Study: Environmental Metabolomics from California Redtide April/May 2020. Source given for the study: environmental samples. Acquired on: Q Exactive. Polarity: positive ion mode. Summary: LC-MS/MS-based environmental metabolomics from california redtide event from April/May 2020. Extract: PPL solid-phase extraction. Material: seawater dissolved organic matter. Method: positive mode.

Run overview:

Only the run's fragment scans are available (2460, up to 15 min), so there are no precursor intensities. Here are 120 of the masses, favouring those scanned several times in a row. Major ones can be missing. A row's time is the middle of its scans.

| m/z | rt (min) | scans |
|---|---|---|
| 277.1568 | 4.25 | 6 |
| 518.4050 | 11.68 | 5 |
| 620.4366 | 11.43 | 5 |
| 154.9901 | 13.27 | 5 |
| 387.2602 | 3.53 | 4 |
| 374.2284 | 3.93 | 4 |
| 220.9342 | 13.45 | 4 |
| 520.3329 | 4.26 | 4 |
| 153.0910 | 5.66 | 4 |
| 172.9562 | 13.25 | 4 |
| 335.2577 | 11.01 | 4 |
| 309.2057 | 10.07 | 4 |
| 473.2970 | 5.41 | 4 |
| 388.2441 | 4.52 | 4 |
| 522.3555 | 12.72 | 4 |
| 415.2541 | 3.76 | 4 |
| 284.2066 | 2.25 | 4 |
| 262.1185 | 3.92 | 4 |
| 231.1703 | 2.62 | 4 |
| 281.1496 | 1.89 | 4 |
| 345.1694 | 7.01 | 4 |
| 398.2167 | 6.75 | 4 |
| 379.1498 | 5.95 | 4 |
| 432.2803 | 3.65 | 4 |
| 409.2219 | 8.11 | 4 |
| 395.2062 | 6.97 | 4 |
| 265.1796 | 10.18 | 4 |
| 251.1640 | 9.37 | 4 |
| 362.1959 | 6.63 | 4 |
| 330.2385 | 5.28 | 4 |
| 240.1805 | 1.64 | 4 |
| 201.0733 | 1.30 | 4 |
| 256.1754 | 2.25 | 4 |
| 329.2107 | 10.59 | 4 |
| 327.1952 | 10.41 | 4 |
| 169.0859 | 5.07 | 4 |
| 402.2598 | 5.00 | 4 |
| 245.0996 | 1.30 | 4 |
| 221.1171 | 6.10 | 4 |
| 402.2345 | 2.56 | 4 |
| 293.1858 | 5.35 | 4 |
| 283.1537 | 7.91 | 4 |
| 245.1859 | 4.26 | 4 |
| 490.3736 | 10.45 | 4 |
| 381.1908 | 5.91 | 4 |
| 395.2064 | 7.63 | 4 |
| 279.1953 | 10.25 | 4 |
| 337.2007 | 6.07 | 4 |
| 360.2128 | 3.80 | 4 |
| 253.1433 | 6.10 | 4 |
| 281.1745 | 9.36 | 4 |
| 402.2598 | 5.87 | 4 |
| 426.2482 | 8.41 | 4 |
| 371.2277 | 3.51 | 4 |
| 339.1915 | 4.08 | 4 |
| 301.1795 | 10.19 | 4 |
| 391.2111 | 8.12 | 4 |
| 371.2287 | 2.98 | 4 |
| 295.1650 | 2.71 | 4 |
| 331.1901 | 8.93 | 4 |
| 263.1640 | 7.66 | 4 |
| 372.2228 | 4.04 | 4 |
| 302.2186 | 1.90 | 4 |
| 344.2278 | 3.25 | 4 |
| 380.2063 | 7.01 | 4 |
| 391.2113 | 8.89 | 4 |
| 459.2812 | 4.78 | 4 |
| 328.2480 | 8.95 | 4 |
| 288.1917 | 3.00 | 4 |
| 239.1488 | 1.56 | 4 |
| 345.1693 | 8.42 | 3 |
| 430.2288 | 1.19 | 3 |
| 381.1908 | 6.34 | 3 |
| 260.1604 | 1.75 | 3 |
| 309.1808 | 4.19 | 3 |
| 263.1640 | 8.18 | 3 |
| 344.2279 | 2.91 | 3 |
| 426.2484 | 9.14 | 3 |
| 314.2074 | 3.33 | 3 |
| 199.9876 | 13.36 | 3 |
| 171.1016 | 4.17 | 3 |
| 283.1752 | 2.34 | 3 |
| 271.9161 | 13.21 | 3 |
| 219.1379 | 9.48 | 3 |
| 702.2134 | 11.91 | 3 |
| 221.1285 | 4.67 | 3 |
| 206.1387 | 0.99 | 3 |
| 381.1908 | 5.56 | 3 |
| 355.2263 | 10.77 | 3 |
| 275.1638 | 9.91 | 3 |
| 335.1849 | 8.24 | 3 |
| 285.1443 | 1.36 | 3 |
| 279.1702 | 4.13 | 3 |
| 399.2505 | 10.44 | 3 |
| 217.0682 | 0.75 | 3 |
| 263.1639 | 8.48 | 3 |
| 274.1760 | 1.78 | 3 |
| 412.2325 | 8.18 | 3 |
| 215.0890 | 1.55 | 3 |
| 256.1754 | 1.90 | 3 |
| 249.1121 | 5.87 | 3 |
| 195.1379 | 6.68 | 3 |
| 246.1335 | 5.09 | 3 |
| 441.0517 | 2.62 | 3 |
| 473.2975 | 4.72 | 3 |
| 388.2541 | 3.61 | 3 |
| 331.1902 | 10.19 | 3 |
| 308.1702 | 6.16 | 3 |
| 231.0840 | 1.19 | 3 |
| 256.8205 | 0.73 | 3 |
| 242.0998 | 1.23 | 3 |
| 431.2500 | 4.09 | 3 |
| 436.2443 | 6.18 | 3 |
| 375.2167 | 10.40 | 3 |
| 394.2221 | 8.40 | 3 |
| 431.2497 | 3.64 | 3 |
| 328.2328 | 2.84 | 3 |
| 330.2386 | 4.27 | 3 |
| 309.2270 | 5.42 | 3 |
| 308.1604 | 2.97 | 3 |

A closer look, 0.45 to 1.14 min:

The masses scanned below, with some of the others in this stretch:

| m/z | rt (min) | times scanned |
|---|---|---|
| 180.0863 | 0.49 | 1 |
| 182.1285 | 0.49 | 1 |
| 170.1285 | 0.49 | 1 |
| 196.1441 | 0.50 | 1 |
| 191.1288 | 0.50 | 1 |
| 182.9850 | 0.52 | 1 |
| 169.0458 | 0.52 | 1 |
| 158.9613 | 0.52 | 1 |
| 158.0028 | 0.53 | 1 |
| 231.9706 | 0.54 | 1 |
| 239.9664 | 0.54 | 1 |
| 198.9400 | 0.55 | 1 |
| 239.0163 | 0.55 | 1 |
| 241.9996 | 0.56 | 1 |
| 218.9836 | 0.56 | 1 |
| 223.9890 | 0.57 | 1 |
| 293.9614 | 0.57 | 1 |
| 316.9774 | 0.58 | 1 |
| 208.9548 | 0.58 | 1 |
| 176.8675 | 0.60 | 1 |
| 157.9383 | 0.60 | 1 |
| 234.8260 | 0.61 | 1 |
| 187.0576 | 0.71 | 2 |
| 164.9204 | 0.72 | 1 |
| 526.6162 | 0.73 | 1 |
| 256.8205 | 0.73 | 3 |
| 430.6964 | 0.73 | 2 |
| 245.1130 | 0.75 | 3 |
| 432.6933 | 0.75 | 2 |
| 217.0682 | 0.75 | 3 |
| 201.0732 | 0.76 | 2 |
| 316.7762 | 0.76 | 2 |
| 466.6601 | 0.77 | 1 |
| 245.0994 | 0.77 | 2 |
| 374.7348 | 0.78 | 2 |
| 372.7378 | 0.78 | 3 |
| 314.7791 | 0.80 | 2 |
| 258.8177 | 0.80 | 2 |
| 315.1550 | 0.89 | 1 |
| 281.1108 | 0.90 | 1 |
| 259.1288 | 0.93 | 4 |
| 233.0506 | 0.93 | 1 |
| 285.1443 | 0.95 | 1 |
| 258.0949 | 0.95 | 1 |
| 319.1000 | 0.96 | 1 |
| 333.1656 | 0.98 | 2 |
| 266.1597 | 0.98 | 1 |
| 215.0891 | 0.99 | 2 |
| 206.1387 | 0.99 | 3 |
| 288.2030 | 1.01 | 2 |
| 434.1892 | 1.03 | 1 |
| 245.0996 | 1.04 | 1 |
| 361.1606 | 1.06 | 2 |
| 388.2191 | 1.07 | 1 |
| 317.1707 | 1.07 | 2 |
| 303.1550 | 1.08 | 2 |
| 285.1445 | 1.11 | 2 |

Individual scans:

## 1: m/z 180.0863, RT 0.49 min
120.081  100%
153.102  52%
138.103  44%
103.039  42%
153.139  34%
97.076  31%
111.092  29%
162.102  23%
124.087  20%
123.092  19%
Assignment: Tentative composition C6H14NO5+. This ion alone may not settle the call.

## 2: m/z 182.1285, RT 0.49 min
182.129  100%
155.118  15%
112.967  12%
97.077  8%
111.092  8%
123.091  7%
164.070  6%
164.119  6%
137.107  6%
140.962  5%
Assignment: Likely formula C9H15N3O ([M+H]+, ion C9H16N3O+). Estimated probability 0.78.
Peak formulas, by exact mass: 97.077 C5H9N2+; 111.092 C6H11N2+; 123.091 C7H11N2+; 137.107 C8H13N2+; 155.118 C8H15N2O+; 164.119 C9H14N3+; 182.129 precursor

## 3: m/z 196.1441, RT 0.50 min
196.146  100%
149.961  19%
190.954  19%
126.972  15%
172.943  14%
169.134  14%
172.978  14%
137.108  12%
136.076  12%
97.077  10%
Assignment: Tentative composition C10H18N3O+. The call may need more than this one scan. Estimated probability 0.74.
Peak formulas, by exact mass: 97.077 C5H9N2+; 136.076 C8H10NO+; 137.108 C8H13N2+; 169.134 C9H17N2O+; 196.146 precursor

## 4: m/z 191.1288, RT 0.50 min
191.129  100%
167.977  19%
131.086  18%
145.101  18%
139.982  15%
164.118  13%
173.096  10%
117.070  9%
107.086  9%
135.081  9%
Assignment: Losses from the precursor: HCN to 164.118. Fragments with one fitting formula: 164.118 C9H14N3+. No confident formula. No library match.

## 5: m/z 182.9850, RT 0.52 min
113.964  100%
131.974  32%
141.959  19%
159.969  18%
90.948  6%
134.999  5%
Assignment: Reads as inorganic or metal-containing ion. A better scan would help confirm this. Estimated probability 0.78.

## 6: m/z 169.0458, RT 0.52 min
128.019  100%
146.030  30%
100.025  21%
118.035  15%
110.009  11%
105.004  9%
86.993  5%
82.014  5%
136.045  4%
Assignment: Reads as magnesium adduct ion (MgC5H9N2O3+). Estimated probability 0.93.

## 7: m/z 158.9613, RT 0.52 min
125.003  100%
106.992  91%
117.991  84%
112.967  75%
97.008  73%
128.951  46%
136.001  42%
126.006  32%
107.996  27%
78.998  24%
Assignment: Reads as salt cluster ion. Estimated probability 0.80.

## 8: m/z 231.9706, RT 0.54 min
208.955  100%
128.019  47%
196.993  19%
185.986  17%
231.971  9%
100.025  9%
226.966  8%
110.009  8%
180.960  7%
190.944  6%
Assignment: Reads as inorganic or metal-containing ion. A better scan would help confirm this. Estimated probability 0.78.

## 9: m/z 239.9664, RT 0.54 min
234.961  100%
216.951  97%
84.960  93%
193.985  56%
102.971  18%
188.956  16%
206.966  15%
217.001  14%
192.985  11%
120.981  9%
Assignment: Reads as inorganic or metal-containing ion. Estimated probability 0.80.

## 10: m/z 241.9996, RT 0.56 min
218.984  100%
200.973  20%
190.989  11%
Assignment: Reads as inorganic or metal-containing ion. Estimated probability 0.80.

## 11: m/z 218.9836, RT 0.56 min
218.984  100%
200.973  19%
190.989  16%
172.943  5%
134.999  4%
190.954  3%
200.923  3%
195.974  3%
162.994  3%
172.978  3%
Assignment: Reads as inorganic or metal-containing ion. Estimated probability 0.80.

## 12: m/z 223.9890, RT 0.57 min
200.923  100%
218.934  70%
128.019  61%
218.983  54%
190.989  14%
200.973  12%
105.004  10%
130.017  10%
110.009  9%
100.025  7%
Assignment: Reads as inorganic or metal-containing ion. A better scan would help confirm this. Estimated probability 0.78.

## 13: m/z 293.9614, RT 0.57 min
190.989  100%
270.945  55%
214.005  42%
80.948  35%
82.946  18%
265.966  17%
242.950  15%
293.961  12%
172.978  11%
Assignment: Reads as inorganic or metal-containing ion. Estimated probability 0.80.

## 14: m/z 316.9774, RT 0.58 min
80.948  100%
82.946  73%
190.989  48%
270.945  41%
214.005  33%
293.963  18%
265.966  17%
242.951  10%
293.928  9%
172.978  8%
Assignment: Reads as inorganic or metal-containing ion. Estimated probability 0.80.

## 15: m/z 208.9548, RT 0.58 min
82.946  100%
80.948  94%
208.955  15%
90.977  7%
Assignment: Reads as inorganic or metal-containing ion. Estimated probability 0.80.

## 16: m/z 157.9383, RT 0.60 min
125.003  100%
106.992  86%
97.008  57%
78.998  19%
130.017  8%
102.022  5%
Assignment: Reads as inorganic or metal-containing ion. A better scan would help confirm this. Estimated probability 0.69.

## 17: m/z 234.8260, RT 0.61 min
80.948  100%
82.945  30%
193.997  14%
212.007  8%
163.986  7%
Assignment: Reads as inorganic or metal-containing ion. Estimated probability 0.80.

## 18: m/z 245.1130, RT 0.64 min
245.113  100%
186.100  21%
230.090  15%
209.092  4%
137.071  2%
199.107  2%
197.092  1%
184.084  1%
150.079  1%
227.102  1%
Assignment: [M+H]+ of C10H16N2O5, probably Palythine, COC1=C(NCC(=O)O)CC(O)(CO)CC1=N. Estimated probability 0.79. Likely class: Carboxylic acids and derivatives.
Candidates for C10H16N2O5 [M+H]+, with the chance of each: Palythine, COC1=C(NCC(=O)O)CC(O)(CO)CC1=N (79%); not listed (21%)
Peak formulas, by exact mass: 137.071 C7H9N2O+; 197.092 C9H13N2O3+; 199.107 C9H15N2O3+; 209.092 C10H13N2O3+; 227.102 C10H15N2O4+; 230.090 C9H14N2O5+•; 245.113 precursor

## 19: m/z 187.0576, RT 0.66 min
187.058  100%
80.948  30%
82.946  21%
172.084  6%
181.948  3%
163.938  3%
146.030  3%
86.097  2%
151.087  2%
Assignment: Tentative composition C6H12NaO5+. The call may need more than this one scan.

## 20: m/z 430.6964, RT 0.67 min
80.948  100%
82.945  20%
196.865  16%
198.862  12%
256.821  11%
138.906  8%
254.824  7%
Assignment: Reads as inorganic or metal-containing ion. Estimated probability 0.80.

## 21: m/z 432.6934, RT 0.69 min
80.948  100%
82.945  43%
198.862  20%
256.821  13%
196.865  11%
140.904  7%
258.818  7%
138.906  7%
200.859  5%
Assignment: Reads as inorganic or metal-containing ion. Estimated probability 0.80.

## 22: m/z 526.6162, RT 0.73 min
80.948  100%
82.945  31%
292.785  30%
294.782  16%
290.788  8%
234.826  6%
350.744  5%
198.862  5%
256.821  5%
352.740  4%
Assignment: Reads as inorganic or metal-containing ion. Estimated probability 0.80.

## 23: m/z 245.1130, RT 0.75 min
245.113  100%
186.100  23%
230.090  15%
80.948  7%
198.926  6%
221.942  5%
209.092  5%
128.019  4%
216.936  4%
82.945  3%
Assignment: The ion is C10H17N2O5+. Estimated probability 1.00. Likely class: Carboxylic acids and derivatives.
Peak formulas, by exact mass: 209.092 C10H13N2O3+; 230.090 C9H14N2O5+•; 245.113 precursor

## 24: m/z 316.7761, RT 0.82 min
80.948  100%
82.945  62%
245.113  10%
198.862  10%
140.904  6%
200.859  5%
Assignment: Reads as inorganic or metal-containing ion. Estimated probability 0.80.

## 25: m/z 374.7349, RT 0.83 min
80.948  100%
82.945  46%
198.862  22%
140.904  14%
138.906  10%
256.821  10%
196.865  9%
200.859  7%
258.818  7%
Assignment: Reads as inorganic or metal-containing ion. Estimated probability 0.80.

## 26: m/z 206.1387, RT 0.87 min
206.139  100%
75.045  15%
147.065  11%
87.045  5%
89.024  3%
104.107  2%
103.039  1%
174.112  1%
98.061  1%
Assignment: The ion is C9H20NO4+. Estimated probability 1.00.
Peak formulas, by exact mass: 75.045 C3H7O2+; 87.045 C4H7O2+; 89.024 C3H5O3+; 98.061 C5H8NO+; 103.039 C4H7O3+; 104.107 C5H14NO+; 147.065 C6H11O4+; 174.112 C8H16NO3+; 206.139 precursor

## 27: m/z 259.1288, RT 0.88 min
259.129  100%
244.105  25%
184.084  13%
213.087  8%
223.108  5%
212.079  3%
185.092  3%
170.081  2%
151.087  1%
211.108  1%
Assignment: Likely formula C11H18N2O5 ([M+H]+, ion C11H19N2O5+). Estimated probability 1.00.
Candidates for C11H18N2O5 [M+H]+, with the chance of each: aplysiapalythine C, CN=C1CC(O)(CO)CC(NCC(=O)O)=C1OC (29%); COC1=C(NC=C(O)CO)CC(O)(CO)CC1=N (in silico) (6%); not listed (65%)
Peak formulas, by exact mass: 151.087 C8H11N2O+; 170.081 C8H12NO3+; 184.084 C8H12N2O3+•; 185.092 C8H13N2O3+; 211.108 C10H15N2O3+; 212.079 C9H12N2O4+•; 213.087 C9H13N2O4+; 223.108 C11H15N2O3+; 244.105 C10H16N2O5+•; 259.129 precursor

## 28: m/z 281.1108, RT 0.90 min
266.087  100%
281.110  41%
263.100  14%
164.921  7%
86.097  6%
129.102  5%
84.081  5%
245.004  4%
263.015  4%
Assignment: Tentative composition C11H18N2NaO5+. Estimated probability 0.53.
Candidates for C11H18N2O5 [M+Na]+, with the chance of each: COC1=C(N)CC(O)(CO)CC1=NC=C(O)CO (in silico) (16%); not listed (84%)
Peak formulas, by exact mass: 84.081 C5H10N+; 86.097 C5H12N+; 129.102 C6H13N2O+; 263.100 C11H16N2NaO4+; 266.087 C10H15N2NaO5+•; 281.110 precursor

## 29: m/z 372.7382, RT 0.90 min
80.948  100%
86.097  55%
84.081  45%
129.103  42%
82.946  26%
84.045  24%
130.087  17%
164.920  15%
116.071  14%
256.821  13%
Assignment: Reads as inorganic or metal-containing ion. A better scan would help confirm this. Estimated probability 0.78.

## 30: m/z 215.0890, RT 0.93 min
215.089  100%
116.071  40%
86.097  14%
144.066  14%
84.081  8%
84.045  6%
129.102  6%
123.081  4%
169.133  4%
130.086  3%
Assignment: Fragments with one fitting formula: 144.066 C6H10NO3+. No confident formula. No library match.

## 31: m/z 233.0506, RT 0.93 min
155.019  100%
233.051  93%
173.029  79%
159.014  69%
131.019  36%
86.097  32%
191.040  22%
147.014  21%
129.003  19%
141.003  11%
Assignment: Losses from the precursor: C2H2O to 191.040, C2H4O2 to 173.029. No confident formula. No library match.

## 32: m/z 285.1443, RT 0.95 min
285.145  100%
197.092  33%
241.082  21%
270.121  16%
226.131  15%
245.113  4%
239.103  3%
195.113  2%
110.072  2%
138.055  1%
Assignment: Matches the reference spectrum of Palythene. Formula C13H20N2O5, ion [M+H]+, structure CC=CNC1=C(OC)C(=NCC(=O)O)CC(O)(CO)C1. The spectrum does not separate it from CCC=NC1=C(OC)C(=NCC(=O)O)CC(O)(CO)C1. Compound class: Carboxylic acids and derivatives.
Peak formulas, by exact mass: 138.055 C7H8NO2+; 195.113 C10H15N2O2+; 197.092 C9H13N2O3+; 226.131 C11H18N2O3+•; 239.103 C11H15N2O4+; 241.082 C10H13N2O5+; 270.121 C12H18N2O5+•; 285.145 precursor

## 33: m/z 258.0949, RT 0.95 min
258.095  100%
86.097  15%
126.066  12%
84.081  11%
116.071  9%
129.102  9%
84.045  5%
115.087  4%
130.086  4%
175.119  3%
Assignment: Tentative composition C9H17NNaO6+. This ion alone may not settle the call. Estimated probability 0.70.
Peak formulas, by exact mass: 84.045 C4H6NO+; 84.081 C5H10N+; 86.097 C5H12N+; 116.071 C5H10NO2+; 130.086 C6H12NO2+; 258.095 precursor

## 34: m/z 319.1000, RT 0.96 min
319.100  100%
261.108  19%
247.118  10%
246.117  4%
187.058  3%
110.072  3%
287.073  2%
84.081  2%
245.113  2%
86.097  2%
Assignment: Losses from the precursor: CH4O to 287.073, C5H8O4 to 187.058. Fragments with one fitting formula: 110.072 C5H8N3+. No confident formula. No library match.

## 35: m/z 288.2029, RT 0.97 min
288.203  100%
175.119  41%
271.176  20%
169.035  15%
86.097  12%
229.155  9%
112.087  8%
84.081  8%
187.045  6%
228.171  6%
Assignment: Likely formula C12H25N5O3 ([M+H]+, ion C12H26N5O3+). Estimated probability 0.95. Likely class: Carboxylic acids and derivatives.
Candidates for C12H25N5O3 [M+H]+, with the chance of each: LR dipeptide, CC(C)CC(N)C(=O)NC(CCCN=C(N)N)C(=O)O (24%); isoleucylarginine, CCC(C)C(N)C(=O)NC(CCCN=C(N)N)C(=O)O (13%); not listed (63%)
Peak formulas, by exact mass: 84.081 C5H10N+; 86.097 C5H12N+; 112.087 C5H10N3+; 175.119 C6H15N4O2+; 228.171 C11H22N3O2+; 229.155 C11H21N2O3+; 271.176 C12H23N4O3+; 288.203 precursor

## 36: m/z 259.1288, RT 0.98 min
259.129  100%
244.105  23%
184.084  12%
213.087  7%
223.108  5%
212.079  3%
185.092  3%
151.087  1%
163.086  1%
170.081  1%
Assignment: Likely formula C11H18N2O5 ([M+H]+, ion C11H19N2O5+). Estimated probability 1.00.
Candidates for C11H18N2O5 [M+H]+, with the chance of each: aplysiapalythine C, CN=C1CC(O)(CO)CC(NCC(=O)O)=C1OC (29%); COC1=C(NC=C(O)CO)CC(O)(CO)CC1=N (in silico) (6%); not listed (65%)
Peak formulas, by exact mass: 151.087 C8H11N2O+; 163.086 C9H11N2O+; 170.081 C8H12NO3+; 184.084 C8H12N2O3+•; 185.092 C8H13N2O3+; 212.079 C9H12N2O4+•; 213.087 C9H13N2O4+; 223.108 C11H15N2O3+; 244.105 C10H16N2O5+•; 259.129 precursor

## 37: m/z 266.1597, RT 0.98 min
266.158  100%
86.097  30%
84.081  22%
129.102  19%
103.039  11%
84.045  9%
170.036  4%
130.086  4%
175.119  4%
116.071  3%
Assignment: Losses from the precursor: C6H12O6 to 86.097. Fragments with one fitting formula: 130.086 C6H12NO2+, 129.102 C6H13N2O+, 116.071 C5H10NO2+, 103.039 C4H7O3+. No confident formula. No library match.

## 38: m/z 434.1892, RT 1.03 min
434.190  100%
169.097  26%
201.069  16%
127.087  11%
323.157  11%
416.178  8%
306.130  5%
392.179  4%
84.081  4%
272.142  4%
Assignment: Likely formula C17H31N5O4S2 ([M+H]+, ion C17H32N5O4S2+). Estimated probability 0.86. Likely class: Carboxylic acids and derivatives.
Peak formulas, by exact mass: 84.081 C5H10N+; 127.087 C6H11N2O+; 169.097 C8H13N2O2+; 272.142 C12H22N3O2S+; 306.130 C12H24N3O2S2+; 323.157 C12H27N4O2S2+; 392.179 C15H30N5O3S2+; 416.178 C17H30N5O3S2+; 434.190 precursor

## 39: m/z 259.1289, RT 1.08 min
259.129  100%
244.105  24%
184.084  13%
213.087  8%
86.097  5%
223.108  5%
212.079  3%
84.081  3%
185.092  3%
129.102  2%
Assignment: Likely formula C11H18N2O5 ([M+H]+, ion C11H19N2O5+). Estimated probability 0.94. Likely class: Carboxylic acids and derivatives.
Peak formulas, by exact mass: 84.081 C5H10N+; 86.097 C5H12N+; 129.102 C6H13N2O+; 184.084 C8H12N2O3+•; 185.092 C8H13N2O3+; 212.079 C9H12N2O4+•; 213.087 C9H13N2O4+; 223.108 C11H15N2O3+; 244.105 C10H16N2O5+•; 259.129 precursor

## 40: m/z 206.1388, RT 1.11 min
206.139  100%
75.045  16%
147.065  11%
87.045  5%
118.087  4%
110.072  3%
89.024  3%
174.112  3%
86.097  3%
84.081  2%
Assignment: The ion is C9H20NO4+. Estimated probability 0.98.
Peak formulas, by exact mass: 75.045 C3H7O2+; 84.081 C5H10N+; 86.097 C5H12N+; 87.045 C4H7O2+; 89.024 C3H5O3+; 118.087 C5H12NO2+; 147.065 C6H11O4+; 174.112 C8H16NO3+; 206.139 precursor

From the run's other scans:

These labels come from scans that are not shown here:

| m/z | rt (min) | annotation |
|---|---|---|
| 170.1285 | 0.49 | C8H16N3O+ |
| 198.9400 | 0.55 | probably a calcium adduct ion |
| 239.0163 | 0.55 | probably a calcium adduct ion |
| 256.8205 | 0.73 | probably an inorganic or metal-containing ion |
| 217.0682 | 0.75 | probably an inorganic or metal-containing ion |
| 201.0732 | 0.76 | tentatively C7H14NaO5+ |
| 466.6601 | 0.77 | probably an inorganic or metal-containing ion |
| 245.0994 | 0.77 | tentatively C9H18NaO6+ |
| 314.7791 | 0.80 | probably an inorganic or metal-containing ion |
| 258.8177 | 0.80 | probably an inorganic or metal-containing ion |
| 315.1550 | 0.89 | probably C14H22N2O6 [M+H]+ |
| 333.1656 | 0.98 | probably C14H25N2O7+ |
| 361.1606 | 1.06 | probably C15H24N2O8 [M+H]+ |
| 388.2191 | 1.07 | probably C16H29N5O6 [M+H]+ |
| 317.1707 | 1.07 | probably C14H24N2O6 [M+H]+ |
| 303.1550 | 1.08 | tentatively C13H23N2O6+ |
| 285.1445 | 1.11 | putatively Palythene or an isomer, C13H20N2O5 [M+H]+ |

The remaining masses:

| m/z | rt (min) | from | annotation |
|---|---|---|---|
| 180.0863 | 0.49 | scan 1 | tentatively C6H14NO5+ |
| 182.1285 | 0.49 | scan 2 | probably C9H15N3O [M+H]+ |
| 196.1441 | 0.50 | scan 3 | tentatively C10H18N3O+ |
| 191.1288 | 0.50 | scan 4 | not assigned |
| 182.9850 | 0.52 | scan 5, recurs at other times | probably an inorganic or metal-containing ion (perhaps background, or a peak's tail) |
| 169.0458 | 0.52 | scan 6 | probably a magnesium adduct ion |
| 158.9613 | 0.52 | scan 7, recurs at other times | probably a salt cluster ion (perhaps background, or a peak's tail) |
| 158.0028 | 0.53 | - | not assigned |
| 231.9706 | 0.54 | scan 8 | probably an inorganic or metal-containing ion |
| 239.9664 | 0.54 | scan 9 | probably an inorganic or metal-containing ion |
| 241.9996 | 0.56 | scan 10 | probably an inorganic or metal-containing ion |
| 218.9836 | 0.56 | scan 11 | probably an inorganic or metal-containing ion |
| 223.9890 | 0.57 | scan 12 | probably an inorganic or metal-containing ion |
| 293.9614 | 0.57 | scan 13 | probably an inorganic or metal-containing ion |
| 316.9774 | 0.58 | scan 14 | probably an inorganic or metal-containing ion |
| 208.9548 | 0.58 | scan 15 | probably an inorganic or metal-containing ion |
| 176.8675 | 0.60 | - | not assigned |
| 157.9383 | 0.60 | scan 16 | probably an inorganic or metal-containing ion |
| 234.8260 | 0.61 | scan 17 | probably an inorganic or metal-containing ion |
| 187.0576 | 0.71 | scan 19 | tentatively C6H12NaO5+ |
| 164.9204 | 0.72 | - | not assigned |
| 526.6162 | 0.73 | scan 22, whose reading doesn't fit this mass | not assigned |
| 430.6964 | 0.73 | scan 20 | probably an inorganic or metal-containing ion |
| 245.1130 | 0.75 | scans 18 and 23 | likely Palythine, C10H16N2O5 [M+H]+ |
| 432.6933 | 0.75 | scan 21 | probably an inorganic or metal-containing ion |
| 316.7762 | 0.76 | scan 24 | probably an inorganic or metal-containing ion |
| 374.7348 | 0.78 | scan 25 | probably an inorganic or metal-containing ion |
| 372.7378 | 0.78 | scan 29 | probably an inorganic or metal-containing ion |
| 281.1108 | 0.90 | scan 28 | tentatively C11H18N2NaO5+ |
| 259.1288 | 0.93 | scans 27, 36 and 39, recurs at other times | probably C11H18N2O5 [M+H]+ (perhaps background, or a peak's tail) |
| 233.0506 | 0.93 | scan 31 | not assigned |
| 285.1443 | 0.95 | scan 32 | putatively Palythene or an isomer, C13H20N2O5 [M+H]+ |
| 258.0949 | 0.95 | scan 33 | tentatively C9H17NNaO6+ |
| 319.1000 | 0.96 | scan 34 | not assigned |
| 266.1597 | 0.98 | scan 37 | not assigned |
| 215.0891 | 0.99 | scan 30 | not assigned |
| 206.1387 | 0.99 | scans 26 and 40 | C9H20NO4+ |
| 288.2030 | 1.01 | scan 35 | probably C12H25N5O3 [M+H]+ |
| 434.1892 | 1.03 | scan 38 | probably C17H31N5O4S2 [M+H]+ |
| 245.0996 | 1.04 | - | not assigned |